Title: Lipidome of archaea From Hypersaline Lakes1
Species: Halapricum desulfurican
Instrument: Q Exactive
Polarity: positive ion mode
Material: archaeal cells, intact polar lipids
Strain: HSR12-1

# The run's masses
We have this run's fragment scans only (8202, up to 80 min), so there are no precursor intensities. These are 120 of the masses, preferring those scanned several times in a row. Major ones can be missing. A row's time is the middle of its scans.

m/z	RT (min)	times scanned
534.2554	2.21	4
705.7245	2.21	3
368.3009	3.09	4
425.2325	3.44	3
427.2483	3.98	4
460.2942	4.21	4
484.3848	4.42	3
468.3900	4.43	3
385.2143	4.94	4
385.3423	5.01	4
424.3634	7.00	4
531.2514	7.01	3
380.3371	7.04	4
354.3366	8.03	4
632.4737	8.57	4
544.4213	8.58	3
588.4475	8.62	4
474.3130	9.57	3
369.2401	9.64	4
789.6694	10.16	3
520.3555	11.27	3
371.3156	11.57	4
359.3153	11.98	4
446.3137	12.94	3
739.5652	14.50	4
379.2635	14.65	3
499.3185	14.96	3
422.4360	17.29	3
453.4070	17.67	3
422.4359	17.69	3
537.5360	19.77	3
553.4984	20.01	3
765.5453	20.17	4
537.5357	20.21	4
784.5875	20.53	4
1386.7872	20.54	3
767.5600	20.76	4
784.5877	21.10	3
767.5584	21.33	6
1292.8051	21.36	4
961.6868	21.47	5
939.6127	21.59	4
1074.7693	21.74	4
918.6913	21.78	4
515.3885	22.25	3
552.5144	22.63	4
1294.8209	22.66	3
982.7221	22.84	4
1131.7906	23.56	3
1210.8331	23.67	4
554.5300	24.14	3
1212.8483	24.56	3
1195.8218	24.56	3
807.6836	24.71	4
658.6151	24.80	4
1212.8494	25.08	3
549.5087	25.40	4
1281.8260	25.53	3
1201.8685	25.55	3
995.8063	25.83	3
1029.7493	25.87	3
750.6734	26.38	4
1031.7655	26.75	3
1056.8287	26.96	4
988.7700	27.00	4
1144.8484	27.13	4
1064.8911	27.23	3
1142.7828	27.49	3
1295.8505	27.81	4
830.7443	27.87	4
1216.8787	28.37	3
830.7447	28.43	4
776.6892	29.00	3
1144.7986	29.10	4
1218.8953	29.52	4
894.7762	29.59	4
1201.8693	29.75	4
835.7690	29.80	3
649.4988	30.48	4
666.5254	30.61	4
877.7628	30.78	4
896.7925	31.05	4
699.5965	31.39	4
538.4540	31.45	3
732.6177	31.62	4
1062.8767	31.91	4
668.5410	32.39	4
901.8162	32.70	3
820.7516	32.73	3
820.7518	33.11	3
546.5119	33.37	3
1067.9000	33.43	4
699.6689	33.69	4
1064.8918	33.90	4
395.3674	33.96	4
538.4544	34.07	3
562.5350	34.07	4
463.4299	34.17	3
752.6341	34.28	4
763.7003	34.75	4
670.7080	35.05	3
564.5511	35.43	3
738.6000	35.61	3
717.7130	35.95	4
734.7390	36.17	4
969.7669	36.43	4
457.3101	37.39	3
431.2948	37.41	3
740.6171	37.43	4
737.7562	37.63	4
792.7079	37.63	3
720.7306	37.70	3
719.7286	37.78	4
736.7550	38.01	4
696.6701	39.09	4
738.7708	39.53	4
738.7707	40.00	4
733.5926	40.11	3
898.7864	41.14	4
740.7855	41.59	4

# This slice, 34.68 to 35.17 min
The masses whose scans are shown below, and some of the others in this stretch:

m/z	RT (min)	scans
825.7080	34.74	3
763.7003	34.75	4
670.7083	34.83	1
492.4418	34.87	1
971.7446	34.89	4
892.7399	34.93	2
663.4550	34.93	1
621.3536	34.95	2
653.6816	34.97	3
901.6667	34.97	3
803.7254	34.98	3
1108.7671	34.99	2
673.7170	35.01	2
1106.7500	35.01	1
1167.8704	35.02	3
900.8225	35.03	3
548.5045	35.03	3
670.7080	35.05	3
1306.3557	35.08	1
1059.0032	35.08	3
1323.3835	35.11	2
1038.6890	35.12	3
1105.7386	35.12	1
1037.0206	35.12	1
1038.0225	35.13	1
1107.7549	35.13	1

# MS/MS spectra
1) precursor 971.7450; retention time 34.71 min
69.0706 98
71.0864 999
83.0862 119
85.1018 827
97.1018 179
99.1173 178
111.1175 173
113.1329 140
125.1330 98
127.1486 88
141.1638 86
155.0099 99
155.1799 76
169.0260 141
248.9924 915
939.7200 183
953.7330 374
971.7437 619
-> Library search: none. No confident formula. Losses from the precursor: CH4O to 939.7200. Small ions: 155.1799 C11H23+, 127.1486 C9H19+, 125.1330 C9H17+, 113.1329 C8H17+, 111.1175 C8H15+, 99.1173 C7H15+, 97.1018 C7H13+, 85.1018 C6H13+, 83.0862 C6H11+, 71.0864 C5H11+, 69.0706 C5H9+.

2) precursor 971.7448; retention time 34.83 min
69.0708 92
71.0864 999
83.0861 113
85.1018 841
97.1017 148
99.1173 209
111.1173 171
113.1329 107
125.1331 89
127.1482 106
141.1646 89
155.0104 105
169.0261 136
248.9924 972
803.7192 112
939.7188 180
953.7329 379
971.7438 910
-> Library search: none. No confident formula. Small ions: 141.1646 C10H21+, 125.1331 C9H17+, 113.1329 C8H17+, 111.1173 C8H15+, 99.1173 C7H15+, 97.1017 C7H13+, 85.1018 C6H13+, 83.0861 C6H11+, 71.0864 C5H11+.

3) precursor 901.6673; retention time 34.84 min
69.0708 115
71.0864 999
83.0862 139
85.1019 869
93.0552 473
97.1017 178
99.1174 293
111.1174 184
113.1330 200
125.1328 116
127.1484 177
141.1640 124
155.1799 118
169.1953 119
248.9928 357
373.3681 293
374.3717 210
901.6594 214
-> [M+H]+ of C47H98O11P2; a weak lead is PGP-Me, COP(=O)(O)OCC(O)COP(=O)(O)OCC(COCCC(C)CCCC(C)CCCC(C)CCCC(C)C)OCCC(C)CCCC(C)CCCC(C)CCCC(C)C or something close to it.
Peak formulas, by exact mass: 69.0708 C5H9+; 71.0864 C5H11+; 83.0862 C6H11+; 85.1019 C6H13+; 93.0552 C3H9O3+; 97.1017 C7H13+; 99.1174 C7H15+; 111.1174 C8H15+; 113.1330 C8H17+; 125.1328 C9H17+; 127.1484 C9H19+; 141.1640 C10H21+; 155.1799 C11H23+; 169.1953 C12H25+; 248.9928 C4H11O8P2+; 901.6594 C47H99O11P2+ precursor

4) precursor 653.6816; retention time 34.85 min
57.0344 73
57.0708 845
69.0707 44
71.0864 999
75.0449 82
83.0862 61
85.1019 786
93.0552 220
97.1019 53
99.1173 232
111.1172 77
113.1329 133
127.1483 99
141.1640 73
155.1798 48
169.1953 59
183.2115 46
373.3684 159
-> [M+H]+ of C43H88O3; a weak lead is Archaeol, CC(C)CCCC(C)CCCC(C)CCCC(C)CCOCC(CO)OCCC(C)CCCC(C)CCCC(C)CCCC(C)C or something close to it. Likely class: Prenol lipids.
Possible structures for C43H88O3 [M+H]+ (probability): Archaeol, CC(C)CCCC(C)CCCC(C)CCCC(C)CCOCC(CO)OCCC(C)CCCC(C)CCCC(C)CCCC(C)C, p=0.38; 1,3-bis(3,7,11,15-tetramethylhexadecoxy)propan-2-ol, CC(C)CCCC(C)CCCC(C)CCCC(C)CCOCC(O)COCCC(C)CCCC(C)CCCC(C)CCCC(C)C, p=0.07; other, p=0.55
Peak formulas, by exact mass: 57.0344 C3H5O+; 57.0708 C4H9+; 69.0707 C5H9+; 71.0864 C5H11+; 75.0449 C3H7O2+; 83.0862 C6H11+; 85.1019 C6H13+; 93.0552 C3H9O3+; 97.1019 C7H13+; 99.1173 C7H15+; 111.1172 C8H15+; 113.1329 C8H17+; 127.1483 C9H19+; 141.1640 C10H21+; 155.1798 C11H23+; 169.1953 C12H25+; 183.2115 C13H27+; 373.3684 C23H49O3+

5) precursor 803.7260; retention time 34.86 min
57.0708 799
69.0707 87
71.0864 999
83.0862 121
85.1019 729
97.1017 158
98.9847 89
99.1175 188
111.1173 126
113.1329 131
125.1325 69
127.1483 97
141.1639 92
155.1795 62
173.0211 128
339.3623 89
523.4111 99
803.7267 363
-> Tentative composition C48H100O6P+.
Peak formulas, by exact mass: 57.0708 C4H9+; 69.0707 C5H9+; 71.0864 C5H11+; 83.0862 C6H11+; 85.1019 C6H13+; 97.1017 C7H13+; 98.9847 H4O4P+; 99.1175 C7H15+; 111.1173 C8H15+; 113.1329 C8H17+; 125.1325 C9H17+; 127.1483 C9H19+; 141.1639 C10H21+; 155.1795 C11H23+; 173.0211 C3H10O6P+; 803.7267 C48H100O6P+ precursor

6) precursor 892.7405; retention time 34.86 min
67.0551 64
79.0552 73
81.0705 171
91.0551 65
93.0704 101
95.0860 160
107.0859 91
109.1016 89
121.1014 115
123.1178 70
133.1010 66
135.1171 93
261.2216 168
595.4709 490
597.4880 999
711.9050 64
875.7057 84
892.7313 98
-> Composition C57H98NO6+; not identified further.

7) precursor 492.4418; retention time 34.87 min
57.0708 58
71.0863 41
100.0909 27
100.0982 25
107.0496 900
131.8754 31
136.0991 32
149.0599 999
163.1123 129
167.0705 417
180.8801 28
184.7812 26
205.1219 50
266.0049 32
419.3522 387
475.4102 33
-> [M+NH4]+ of C31H54O3; a weak lead is octadecyl 3-(3-tert-butyl-4-hydroxyphenyl)propanoate, CCCCCCCCCCCCCCCCCCOC(=O)CCc1ccc(O)c(C(C)(C)C)c1 or something close to it. Likely class: Fatty Acyls.
Possible structures for C31H54O3 [M+NH4]+ (probability): octadecyl 3-(3-tert-butyl-4-hydroxyphenyl)propanoate, CCCCCCCCCCCCCCCCCCOC(=O)CCc1ccc(O)c(C(C)(C)C)c1, p=0.41; tetradecyl 3-(3,5-ditert-butyl-4-hydroxyphenyl)propanoate, CCCCCCCCCCCCCCOC(=O)CCc1cc(C(C)(C)C)c(O)c(C(C)(C)C)c1, p=0.04; other, p=0.55
Peak formulas, by exact mass: 57.0708 C4H9+; 71.0863 C5H11+; 107.0496 C7H7O+; 149.0599 C9H9O2+; 163.1123 C11H15O+; 167.0705 C9H11O3+

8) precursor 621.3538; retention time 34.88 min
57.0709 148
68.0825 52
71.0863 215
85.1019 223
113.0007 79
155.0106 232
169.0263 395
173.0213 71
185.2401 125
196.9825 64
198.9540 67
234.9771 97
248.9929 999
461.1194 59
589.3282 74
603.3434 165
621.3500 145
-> Likely formula C27H58O11P2 ([M+H]+, ion C27H59O11P2+).
Peak formulas, by exact mass: 57.0709 C4H9+; 71.0863 C5H11+; 85.1019 C6H13+; 113.0007 CH6O4P+; 155.0106 C3H8O5P+; 169.0263 C4H10O5P+; 173.0213 C3H10O6P+; 234.9771 C3H9O8P2+; 248.9929 C4H11O8P2+; 589.3282 C26H55O10P2+ (loss of CH4O); 603.3434 C27H57O10P2+ (loss of H2O); 621.3500 C27H59O11P2+ precursor

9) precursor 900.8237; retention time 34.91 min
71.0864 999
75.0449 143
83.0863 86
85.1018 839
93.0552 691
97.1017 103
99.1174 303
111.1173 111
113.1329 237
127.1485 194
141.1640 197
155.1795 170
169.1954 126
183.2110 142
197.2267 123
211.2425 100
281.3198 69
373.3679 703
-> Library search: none. No confident formula. Small ions: 169.1954 C12H25+, 141.1640 C10H21+, 127.1485 C9H19+, 113.1329 C8H17+, 111.1173 C8H15+, 99.1174 C7H15+, 97.1017 C7H13+, 93.0552 C3H9O3+, 85.1018 C6H13+, 83.0863 C6H11+, 75.0449 C3H7O2+, 71.0864 C5H11+.

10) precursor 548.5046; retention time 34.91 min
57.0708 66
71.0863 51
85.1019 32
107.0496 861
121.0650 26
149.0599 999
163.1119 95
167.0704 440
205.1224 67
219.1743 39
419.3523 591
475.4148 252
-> Likely Irganox 1076, CCCCCCCCCCCCCCCCCCOC(=O)CCc1cc(C(C)(C)C)c(O)c(C(C)(C)C)c1 or a close isomer (C35H62O3, [M+NH4]+).
Peak formulas, by exact mass: 57.0708 C4H9+; 71.0863 C5H11+; 107.0496 C7H7O+; 149.0599 C9H9O2+; 163.1119 C11H15O+; 167.0704 C9H11O3+; 205.1224 C13H17O2+

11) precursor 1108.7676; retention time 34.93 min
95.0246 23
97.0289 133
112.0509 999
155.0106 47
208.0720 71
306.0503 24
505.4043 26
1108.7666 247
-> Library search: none. No confident formula. Small ions: 112.0509 C4H6N3O+, 97.0289 C5H5O2+.

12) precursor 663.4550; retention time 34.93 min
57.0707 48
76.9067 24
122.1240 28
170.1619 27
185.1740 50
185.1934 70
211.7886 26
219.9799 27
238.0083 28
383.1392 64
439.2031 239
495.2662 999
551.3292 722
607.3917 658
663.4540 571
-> Likely Tris(2,4-di-tert-butylphenyl)phosphate, CC(C)(C)c1ccc(OP(=O)(Oc2ccc(C(C)(C)C)cc2C(C)(C)C)Oc2ccc(C(C)(C)C)cc2C(C)(C)C)c(C(C)(C)C)c1 (C42H63O4P, [M+H]+).

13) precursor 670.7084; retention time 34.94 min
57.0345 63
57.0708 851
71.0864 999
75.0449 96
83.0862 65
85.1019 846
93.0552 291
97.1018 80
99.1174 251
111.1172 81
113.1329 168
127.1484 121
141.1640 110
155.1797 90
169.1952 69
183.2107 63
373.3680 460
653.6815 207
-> [M+NH4]+ of C43H88O3; a weak lead is Archaeol, CC(C)CCCC(C)CCCC(C)CCCC(C)CCOCC(CO)OCCC(C)CCCC(C)CCCC(C)CCCC(C)C or something close to it. Likely class: Prenol lipids.
Possible structures for C43H88O3 [M+NH4]+ (probability): Archaeol, CC(C)CCCC(C)CCCC(C)CCCC(C)CCOCC(CO)OCCC(C)CCCC(C)CCCC(C)CCCC(C)C, p=0.38; other, p=0.62
Peak formulas, by exact mass: 57.0345 C3H5O+; 57.0708 C4H9+; 71.0864 C5H11+; 75.0449 C3H7O2+; 83.0862 C6H11+; 85.1019 C6H13+; 93.0552 C3H9O3+; 97.1018 C7H13+; 99.1174 C7H15+; 111.1172 C8H15+; 113.1329 C8H17+; 127.1484 C9H19+; 141.1640 C10H21+; 155.1797 C11H23+; 169.1952 C12H25+; 183.2107 C13H27+

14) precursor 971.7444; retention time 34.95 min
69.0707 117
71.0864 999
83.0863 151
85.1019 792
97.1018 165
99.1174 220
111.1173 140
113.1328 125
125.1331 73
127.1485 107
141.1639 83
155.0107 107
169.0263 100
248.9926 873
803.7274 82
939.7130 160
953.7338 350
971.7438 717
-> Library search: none. No confident formula. Small ions: 127.1485 C9H19+, 125.1331 C9H17+, 113.1328 C8H17+, 111.1173 C8H15+, 99.1174 C7H15+, 97.1018 C7H13+, 85.1019 C6H13+, 83.0863 C6H11+, 71.0864 C5H11+.

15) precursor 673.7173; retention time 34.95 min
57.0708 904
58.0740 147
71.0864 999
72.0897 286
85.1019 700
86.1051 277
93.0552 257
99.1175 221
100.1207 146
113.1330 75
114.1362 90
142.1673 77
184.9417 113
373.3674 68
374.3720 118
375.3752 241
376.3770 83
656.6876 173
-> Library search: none. No confident formula. Small ions: 113.1330 C8H17+, 99.1175 C7H15+, 93.0552 C3H9O3+, 85.1019 C6H13+.

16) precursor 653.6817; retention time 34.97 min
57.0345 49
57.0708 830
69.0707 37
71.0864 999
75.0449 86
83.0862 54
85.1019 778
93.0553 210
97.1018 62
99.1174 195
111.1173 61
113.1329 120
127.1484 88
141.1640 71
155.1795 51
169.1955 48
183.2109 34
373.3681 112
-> [M+H]+ of C43H88O3; a weak lead is Archaeol, CC(C)CCCC(C)CCCC(C)CCCC(C)CCOCC(CO)OCCC(C)CCCC(C)CCCC(C)CCCC(C)C or something close to it. Likely class: Prenol lipids.
Possible structures for C43H88O3 [M+H]+ (probability): Archaeol, CC(C)CCCC(C)CCCC(C)CCCC(C)CCOCC(CO)OCCC(C)CCCC(C)CCCC(C)CCCC(C)C, p=0.38; 1,3-bis(3,7,11,15-tetramethylhexadecoxy)propan-2-ol, CC(C)CCCC(C)CCCC(C)CCCC(C)CCOCC(O)COCCC(C)CCCC(C)CCCC(C)CCCC(C)C, p=0.07; other, p=0.55
Peak formulas, by exact mass: 57.0345 C3H5O+; 57.0708 C4H9+; 71.0864 C5H11+; 75.0449 C3H7O2+; 83.0862 C6H11+; 85.1019 C6H13+; 93.0553 C3H9O3+; 97.1018 C7H13+; 99.1174 C7H15+; 111.1173 C8H15+; 113.1329 C8H17+; 127.1484 C9H19+; 141.1640 C10H21+; 155.1795 C11H23+; 169.1955 C12H25+

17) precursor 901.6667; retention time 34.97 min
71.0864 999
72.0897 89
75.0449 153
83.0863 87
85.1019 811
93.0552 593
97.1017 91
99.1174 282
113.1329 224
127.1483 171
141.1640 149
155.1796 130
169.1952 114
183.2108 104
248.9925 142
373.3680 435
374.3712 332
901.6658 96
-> Likely formula C47H98O11P2 ([M+H]+, ion C47H99O11P2+).
Possible structures for C47H98O11P2 [M+H]+ (probability): PGP-Me, COP(=O)(O)OCC(O)COP(=O)(O)OCC(COCCC(C)CCCC(C)CCCC(C)CCCC(C)C)OCCC(C)CCCC(C)CCCC(C)CCCC(C)C, p=0.19; other, p=0.81
Peak formulas, by exact mass: 71.0864 C5H11+; 75.0449 C3H7O2+; 83.0863 C6H11+; 85.1019 C6H13+; 93.0552 C3H9O3+; 97.1017 C7H13+; 99.1174 C7H15+; 113.1329 C8H17+; 127.1483 C9H19+; 141.1640 C10H21+; 155.1796 C11H23+; 169.1952 C12H25+; 183.2108 C13H27+; 901.6658 C47H99O11P2+ precursor

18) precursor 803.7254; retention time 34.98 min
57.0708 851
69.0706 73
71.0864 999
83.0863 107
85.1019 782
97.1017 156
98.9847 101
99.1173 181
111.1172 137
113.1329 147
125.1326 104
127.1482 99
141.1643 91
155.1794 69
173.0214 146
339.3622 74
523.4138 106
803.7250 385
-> Tentative composition C48H100O6P+.
Peak formulas, by exact mass: 57.0708 C4H9+; 69.0706 C5H9+; 71.0864 C5H11+; 83.0863 C6H11+; 85.1019 C6H13+; 97.1017 C7H13+; 98.9847 H4O4P+; 99.1173 C7H15+; 111.1172 C8H15+; 113.1329 C8H17+; 125.1326 C9H17+; 127.1482 C9H19+; 141.1643 C10H21+; 155.1794 C11H23+; 173.0214 C3H10O6P+; 523.4138 C28H60O6P+; 803.7250 C48H100O6P+ precursor

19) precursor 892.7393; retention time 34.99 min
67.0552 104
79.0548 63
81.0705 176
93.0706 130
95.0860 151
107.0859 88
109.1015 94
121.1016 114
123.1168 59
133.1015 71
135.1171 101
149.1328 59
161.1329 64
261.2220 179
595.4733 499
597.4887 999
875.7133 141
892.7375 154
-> [M+NH4]+ of TG 54:8, C57H94O6 (rule-based lipid annotation).
Peak formulas, by exact mass: 67.0552 C5H7+; 79.0548 C6H7+; 81.0705 C6H9+; 93.0706 C7H9+; 95.0860 C7H11+; 107.0859 C8H11+; 109.1015 C8H13+; 121.1016 C9H13+; 123.1168 C9H15+; 133.1015 C10H13+; 135.1171 C10H15+; 149.1328 C11H17+; 161.1329 C12H17+; 261.2220 C18H29O+; 595.4733 C39H63O4+; 892.7375 C57H98NO6+ precursor

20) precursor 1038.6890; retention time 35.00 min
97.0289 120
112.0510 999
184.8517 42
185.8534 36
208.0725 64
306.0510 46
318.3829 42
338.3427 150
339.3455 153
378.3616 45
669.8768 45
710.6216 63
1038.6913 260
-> Likely formula C52H101N3O13P2 ([M+H]+, ion C52H102N3O13P2+). A better scan would help confirm this.
Possible structures for C52H101N3O13P2 [M+H]+ (probability): CDP-2,3-bis-O-(phytanyl)-glycerol, CC(C)CCCC(C)CCCC(C)CCCC(C)CCOCC(COP(=O)(O)OP(=O)(O)OCC1OC(n2ccc(N)nc2=O)C(O)C1O)OCCC(C)CCCC(C)CCCC(C)CCCC(C)C, p=0.35; other, p=0.65
Peak formulas, by exact mass: 97.0289 C5H5O2+; 112.0510 C4H6N3O+; 208.0725 C9H10N3O3+; 338.3427 C22H44NO+; 1038.6913 C52H102N3O13P2+ precursor

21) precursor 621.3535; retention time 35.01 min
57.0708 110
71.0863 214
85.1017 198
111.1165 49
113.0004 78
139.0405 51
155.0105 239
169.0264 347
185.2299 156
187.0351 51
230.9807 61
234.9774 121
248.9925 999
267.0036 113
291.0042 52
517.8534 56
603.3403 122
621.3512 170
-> Likely formula C27H58O11P2 ([M+H]+, ion C27H59O11P2+).
Peak formulas, by exact mass: 57.0708 C4H9+; 71.0863 C5H11+; 85.1017 C6H13+; 111.1165 C8H15+; 113.0004 CH6O4P+; 139.0405 C7H7O3+; 155.0105 C3H8O5P+; 169.0264 C4H10O5P+; 234.9774 C3H9O8P2+; 267.0036 C4H13O9P2+; 291.0042 C6H13O9P2+; 621.3512 C27H59O11P2+ precursor

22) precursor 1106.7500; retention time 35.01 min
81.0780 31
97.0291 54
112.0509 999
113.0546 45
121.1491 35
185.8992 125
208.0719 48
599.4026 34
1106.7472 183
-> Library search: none. No confident formula. Small ions: 112.0509 C4H6N3O+, 97.0291 C5H5O2+.

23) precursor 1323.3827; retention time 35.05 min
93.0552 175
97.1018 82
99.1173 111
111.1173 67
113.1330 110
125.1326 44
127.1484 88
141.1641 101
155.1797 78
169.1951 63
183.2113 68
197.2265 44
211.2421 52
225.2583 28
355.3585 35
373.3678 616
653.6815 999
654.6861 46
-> Composition C86H180NO6+; not identified further. This ion alone may not settle the call.

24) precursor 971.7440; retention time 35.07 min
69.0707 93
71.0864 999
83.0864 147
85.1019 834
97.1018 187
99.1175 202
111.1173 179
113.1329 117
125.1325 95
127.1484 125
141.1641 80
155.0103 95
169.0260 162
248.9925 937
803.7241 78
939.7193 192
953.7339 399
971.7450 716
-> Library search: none. No confident formula. Losses from the precursor: CH4O to 939.7193. Small ions: 141.1641 C10H21+, 127.1484 C9H19+, 113.1329 C8H17+, 111.1173 C8H15+, 99.1175 C7H15+, 97.1018 C7H13+, 85.1019 C6H13+, 83.0864 C6H11+.

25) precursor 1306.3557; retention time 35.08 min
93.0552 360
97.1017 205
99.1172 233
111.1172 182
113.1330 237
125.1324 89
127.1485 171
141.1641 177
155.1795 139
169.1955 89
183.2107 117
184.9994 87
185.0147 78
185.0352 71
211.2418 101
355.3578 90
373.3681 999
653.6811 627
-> Appears at about the same time as scan 13, and together they fit one molecule, C43H88O3, as [M+NH4]+ there and [2M+H]+ here. So this ion is probably C86H177O6+.
Peak formulas, by exact mass: 93.0552 C3H9O3+; 97.1017 C7H13+; 99.1172 C7H15+; 111.1172 C8H15+; 113.1330 C8H17+; 125.1324 C9H17+; 127.1485 C9H19+; 141.1641 C10H21+; 155.1795 C11H23+; 169.1955 C12H25+; 183.2107 C13H27+; 355.3578 C23H47O2+

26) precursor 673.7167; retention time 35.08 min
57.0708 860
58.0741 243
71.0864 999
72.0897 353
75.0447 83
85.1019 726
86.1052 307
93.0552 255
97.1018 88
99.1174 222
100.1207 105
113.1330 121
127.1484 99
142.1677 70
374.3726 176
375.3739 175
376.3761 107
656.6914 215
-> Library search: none. No confident formula. Losses from the precursor: NH3 to 656.6914. Small ions: 127.1484 C9H19+, 113.1330 C8H17+, 99.1174 C7H15+, 97.1018 C7H13+, 93.0552 C3H9O3+, 85.1019 C6H13+, 75.0447 C3H7O2+.

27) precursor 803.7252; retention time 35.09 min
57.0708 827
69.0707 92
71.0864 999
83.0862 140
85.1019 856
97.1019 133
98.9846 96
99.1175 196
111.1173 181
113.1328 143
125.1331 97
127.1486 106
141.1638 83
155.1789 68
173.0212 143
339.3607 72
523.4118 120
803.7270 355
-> Tentative composition C48H100O6P+.
Peak formulas, by exact mass: 57.0708 C4H9+; 69.0707 C5H9+; 71.0864 C5H11+; 83.0862 C6H11+; 85.1019 C6H13+; 97.1019 C7H13+; 98.9846 H4O4P+; 99.1175 C7H15+; 111.1173 C8H15+; 113.1328 C8H17+; 125.1331 C9H17+; 127.1486 C9H19+; 141.1638 C10H21+; 173.0212 C3H10O6P+; 803.7270 C48H100O6P+ precursor

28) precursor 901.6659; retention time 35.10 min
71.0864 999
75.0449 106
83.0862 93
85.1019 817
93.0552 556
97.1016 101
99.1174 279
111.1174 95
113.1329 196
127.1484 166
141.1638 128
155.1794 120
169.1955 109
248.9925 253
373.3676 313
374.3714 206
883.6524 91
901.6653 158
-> Likely formula C47H98O11P2 ([M+H]+, ion C47H99O11P2+).
Possible structures for C47H98O11P2 [M+H]+ (probability): PGP-Me, COP(=O)(O)OCC(O)COP(=O)(O)OCC(COCCC(C)CCCC(C)CCCC(C)CCCC(C)C)OCCC(C)CCCC(C)CCCC(C)CCCC(C)C, p=0.19; other, p=0.81
Peak formulas, by exact mass: 71.0864 C5H11+; 75.0449 C3H7O2+; 83.0862 C6H11+; 85.1019 C6H13+; 93.0552 C3H9O3+; 97.1016 C7H13+; 99.1174 C7H15+; 111.1174 C8H15+; 113.1329 C8H17+; 127.1484 C9H19+; 141.1638 C10H21+; 155.1794 C11H23+; 169.1955 C12H25+; 901.6653 C47H99O11P2+ precursor

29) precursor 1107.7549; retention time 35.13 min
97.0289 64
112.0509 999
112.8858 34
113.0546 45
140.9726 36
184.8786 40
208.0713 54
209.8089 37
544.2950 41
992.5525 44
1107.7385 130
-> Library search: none. No confident formula. Small ions: 112.0509 C4H6N3O+, 97.0289 C5H5O2+.

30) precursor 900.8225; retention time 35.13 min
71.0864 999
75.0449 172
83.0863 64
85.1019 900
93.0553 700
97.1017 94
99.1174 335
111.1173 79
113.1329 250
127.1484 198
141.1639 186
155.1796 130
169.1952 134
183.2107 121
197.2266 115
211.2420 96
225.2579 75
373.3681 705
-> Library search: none. No confident formula. Small ions: 127.1484 C9H19+, 113.1329 C8H17+, 111.1173 C8H15+, 99.1174 C7H15+, 97.1017 C7H13+, 93.0553 C3H9O3+, 85.1019 C6H13+, 83.0863 C6H11+, 75.0449 C3H7O2+.

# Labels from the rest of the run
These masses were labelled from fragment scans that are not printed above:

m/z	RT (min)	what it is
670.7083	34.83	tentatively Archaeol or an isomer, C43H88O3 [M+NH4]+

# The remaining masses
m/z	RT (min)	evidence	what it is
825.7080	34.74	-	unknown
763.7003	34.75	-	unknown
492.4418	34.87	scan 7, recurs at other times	tentatively octadecyl 3-(3-tert-butyl-4-hydroxyphenyl)propanoate or an isomer, C31H54O3 [M+NH4]+, usually a lab contaminant (perhaps background, or a peak's tail)
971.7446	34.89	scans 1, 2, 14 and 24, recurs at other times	unknown (perhaps background, or a peak's tail)
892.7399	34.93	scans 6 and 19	TG 54:8, C57H94O6 [M+NH4]+
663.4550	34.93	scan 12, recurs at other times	likely Tris(2,4-di-tert-butylphenyl)phosphate, C42H63O4P [M+H]+, usually a lab contaminant (perhaps background, or a peak's tail)
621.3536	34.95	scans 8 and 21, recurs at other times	probably C27H58O11P2 [M+H]+ (perhaps background, or a peak's tail)
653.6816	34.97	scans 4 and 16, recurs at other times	tentatively Archaeol or an isomer, C43H88O3 [M+H]+ (perhaps background, or a peak's tail)
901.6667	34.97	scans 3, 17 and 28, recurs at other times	tentatively PGP-Me or an isomer, C47H98O11P2 [M+H]+ (perhaps background, or a peak's tail)
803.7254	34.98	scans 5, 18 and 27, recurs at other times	tentatively C48H100O6P+ (perhaps background, or a peak's tail)
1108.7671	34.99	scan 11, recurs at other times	unknown (perhaps background, or a peak's tail)
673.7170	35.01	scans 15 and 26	unknown
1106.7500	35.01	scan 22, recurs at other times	unknown (perhaps background, or a peak's tail)
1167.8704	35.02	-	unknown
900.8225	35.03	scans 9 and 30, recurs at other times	unknown (perhaps background, or a peak's tail)
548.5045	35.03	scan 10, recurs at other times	likely Irganox 1076 or an isomer, C35H62O3 [M+NH4]+, usually a lab contaminant (perhaps background, or a peak's tail)
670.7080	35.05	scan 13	tentatively Archaeol or an isomer, C43H88O3 [M+NH4]+
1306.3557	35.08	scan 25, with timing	probably [2M+H]+ of the molecule that gives 670.7080 (tentatively Archaeol or an isomer)
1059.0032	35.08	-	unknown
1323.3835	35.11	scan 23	probably C86H180NO6+
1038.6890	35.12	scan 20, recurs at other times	probably C52H101N3O13P2 [M+H]+ (perhaps background, or a peak's tail)
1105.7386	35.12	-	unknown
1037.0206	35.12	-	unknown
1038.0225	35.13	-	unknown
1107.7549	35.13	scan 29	unknown

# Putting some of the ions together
- At 35.05 min, 2 masses probably come from one molecule, tentatively Archaeol or an isomer (C43H88O3): 670.7080 [M+NH4]+ and 1306.3557 [2M+H]+.